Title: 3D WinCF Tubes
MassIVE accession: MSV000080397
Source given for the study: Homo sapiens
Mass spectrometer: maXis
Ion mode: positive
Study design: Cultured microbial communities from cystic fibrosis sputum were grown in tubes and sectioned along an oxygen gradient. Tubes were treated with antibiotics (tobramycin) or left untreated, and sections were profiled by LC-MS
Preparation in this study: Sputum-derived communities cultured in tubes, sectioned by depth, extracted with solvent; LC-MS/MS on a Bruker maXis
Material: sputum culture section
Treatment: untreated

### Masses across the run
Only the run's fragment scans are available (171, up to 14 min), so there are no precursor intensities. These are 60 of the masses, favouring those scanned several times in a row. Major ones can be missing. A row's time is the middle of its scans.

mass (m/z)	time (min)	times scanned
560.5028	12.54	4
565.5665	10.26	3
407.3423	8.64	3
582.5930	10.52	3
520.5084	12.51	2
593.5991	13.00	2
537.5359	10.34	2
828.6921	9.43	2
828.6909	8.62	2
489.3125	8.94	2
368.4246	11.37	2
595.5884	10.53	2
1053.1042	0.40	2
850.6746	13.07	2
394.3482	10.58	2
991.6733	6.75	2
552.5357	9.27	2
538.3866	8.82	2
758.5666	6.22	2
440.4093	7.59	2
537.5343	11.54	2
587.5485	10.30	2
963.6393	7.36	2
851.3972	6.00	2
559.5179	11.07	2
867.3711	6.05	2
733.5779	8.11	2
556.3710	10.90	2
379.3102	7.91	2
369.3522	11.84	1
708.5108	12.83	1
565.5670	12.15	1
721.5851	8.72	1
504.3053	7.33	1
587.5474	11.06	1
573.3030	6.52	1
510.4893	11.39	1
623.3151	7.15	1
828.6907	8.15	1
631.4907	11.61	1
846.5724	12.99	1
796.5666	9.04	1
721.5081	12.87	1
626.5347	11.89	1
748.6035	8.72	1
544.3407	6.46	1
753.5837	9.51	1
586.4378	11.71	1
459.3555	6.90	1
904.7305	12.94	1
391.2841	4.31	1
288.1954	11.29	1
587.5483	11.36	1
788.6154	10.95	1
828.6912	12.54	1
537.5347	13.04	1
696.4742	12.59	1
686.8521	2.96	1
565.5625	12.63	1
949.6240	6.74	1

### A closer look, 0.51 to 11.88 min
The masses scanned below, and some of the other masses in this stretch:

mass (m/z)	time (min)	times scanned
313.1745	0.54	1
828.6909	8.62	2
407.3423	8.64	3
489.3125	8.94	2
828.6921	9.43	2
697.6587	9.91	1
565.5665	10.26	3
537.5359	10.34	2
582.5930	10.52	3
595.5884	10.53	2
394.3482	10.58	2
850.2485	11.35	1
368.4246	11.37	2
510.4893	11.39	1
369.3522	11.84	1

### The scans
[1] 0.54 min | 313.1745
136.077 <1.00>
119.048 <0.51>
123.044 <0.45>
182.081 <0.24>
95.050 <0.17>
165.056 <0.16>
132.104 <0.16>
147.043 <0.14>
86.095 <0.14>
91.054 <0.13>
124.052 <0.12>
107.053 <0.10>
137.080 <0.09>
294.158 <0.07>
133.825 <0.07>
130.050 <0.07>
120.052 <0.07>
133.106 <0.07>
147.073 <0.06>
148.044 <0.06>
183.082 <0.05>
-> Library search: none. No confident formula. Fragments with one fitting formula: 91.054 C7H7+, 86.095 C5H12N+.

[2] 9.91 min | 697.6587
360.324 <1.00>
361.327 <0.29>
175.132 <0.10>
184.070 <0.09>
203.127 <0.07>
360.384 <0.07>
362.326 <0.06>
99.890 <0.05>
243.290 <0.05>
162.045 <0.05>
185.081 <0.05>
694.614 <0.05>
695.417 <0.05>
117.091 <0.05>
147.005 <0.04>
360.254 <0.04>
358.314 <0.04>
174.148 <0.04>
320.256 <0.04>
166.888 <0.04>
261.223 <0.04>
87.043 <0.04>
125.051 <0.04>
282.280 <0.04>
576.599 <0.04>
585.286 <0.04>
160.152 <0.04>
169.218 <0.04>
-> Tentative composition C44H86N2NaO2+. This ion alone may not settle the call. Confidence 0.76.
Peaks:
m/z 174.148 C9H20NO2+
m/z 117.091 C6H13O2+

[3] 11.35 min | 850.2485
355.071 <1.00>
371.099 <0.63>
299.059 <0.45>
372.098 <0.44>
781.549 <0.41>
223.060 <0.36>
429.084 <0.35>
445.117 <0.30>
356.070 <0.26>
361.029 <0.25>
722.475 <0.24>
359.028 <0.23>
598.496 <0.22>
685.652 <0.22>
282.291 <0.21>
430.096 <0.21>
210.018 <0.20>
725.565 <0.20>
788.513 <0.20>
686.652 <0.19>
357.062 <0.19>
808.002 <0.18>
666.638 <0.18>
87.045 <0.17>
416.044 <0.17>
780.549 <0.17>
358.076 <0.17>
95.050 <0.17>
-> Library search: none. No confident formula. Fragments with one fitting formula: 95.050 C6H7O+, 87.045 C4H7O2+.

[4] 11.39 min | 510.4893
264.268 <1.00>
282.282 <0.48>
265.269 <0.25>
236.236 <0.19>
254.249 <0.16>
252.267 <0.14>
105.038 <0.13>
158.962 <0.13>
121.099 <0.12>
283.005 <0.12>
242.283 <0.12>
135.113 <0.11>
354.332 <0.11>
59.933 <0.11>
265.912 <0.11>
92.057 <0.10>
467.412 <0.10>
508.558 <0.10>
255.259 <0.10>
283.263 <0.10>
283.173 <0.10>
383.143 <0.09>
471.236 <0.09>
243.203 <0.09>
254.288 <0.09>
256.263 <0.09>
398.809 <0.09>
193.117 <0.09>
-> Likely the lipid Cer 32:1;O2 (C32H63NO3, [M+H]+). Confidence 0.74.
Peaks:
m/z 354.332 C22H44NO2+
m/z 283.263 C18H35O2+
m/z 264.268 C18H34N+
m/z 256.263 C16H34NO+
m/z 254.249 C16H32NO+
m/z 252.267 C17H34N+
m/z 242.283 C16H36N+
m/z 236.236 C16H30N+
m/z 121.099 C9H13+

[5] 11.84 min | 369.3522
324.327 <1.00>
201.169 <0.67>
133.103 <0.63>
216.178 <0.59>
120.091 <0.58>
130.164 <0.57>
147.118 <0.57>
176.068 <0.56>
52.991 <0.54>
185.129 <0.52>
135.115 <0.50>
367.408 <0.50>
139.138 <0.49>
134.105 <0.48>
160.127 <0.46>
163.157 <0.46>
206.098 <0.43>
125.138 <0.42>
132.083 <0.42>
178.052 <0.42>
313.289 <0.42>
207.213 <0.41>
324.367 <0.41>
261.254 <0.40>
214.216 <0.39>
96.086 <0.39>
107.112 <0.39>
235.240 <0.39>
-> Tentative composition C27H45+. This scan alone may not settle the call. Some main peaks are unassigned, so the spectrum may be mixed.

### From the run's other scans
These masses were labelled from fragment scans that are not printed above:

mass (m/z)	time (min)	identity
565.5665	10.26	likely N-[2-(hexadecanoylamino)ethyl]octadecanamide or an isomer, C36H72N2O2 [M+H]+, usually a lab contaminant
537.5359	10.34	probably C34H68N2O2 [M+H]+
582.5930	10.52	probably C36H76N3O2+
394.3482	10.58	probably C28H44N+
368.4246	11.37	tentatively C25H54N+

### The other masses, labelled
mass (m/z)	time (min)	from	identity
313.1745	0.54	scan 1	no label
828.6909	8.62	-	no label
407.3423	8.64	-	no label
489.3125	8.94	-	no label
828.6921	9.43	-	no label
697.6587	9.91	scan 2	tentatively C44H86N2NaO2+
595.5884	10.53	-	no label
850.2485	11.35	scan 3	no label
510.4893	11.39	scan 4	likely Cer 32:1;O2, C32H63NO3 [M+H]+
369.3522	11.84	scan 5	tentatively C27H45+ (the spectrum may be mixed)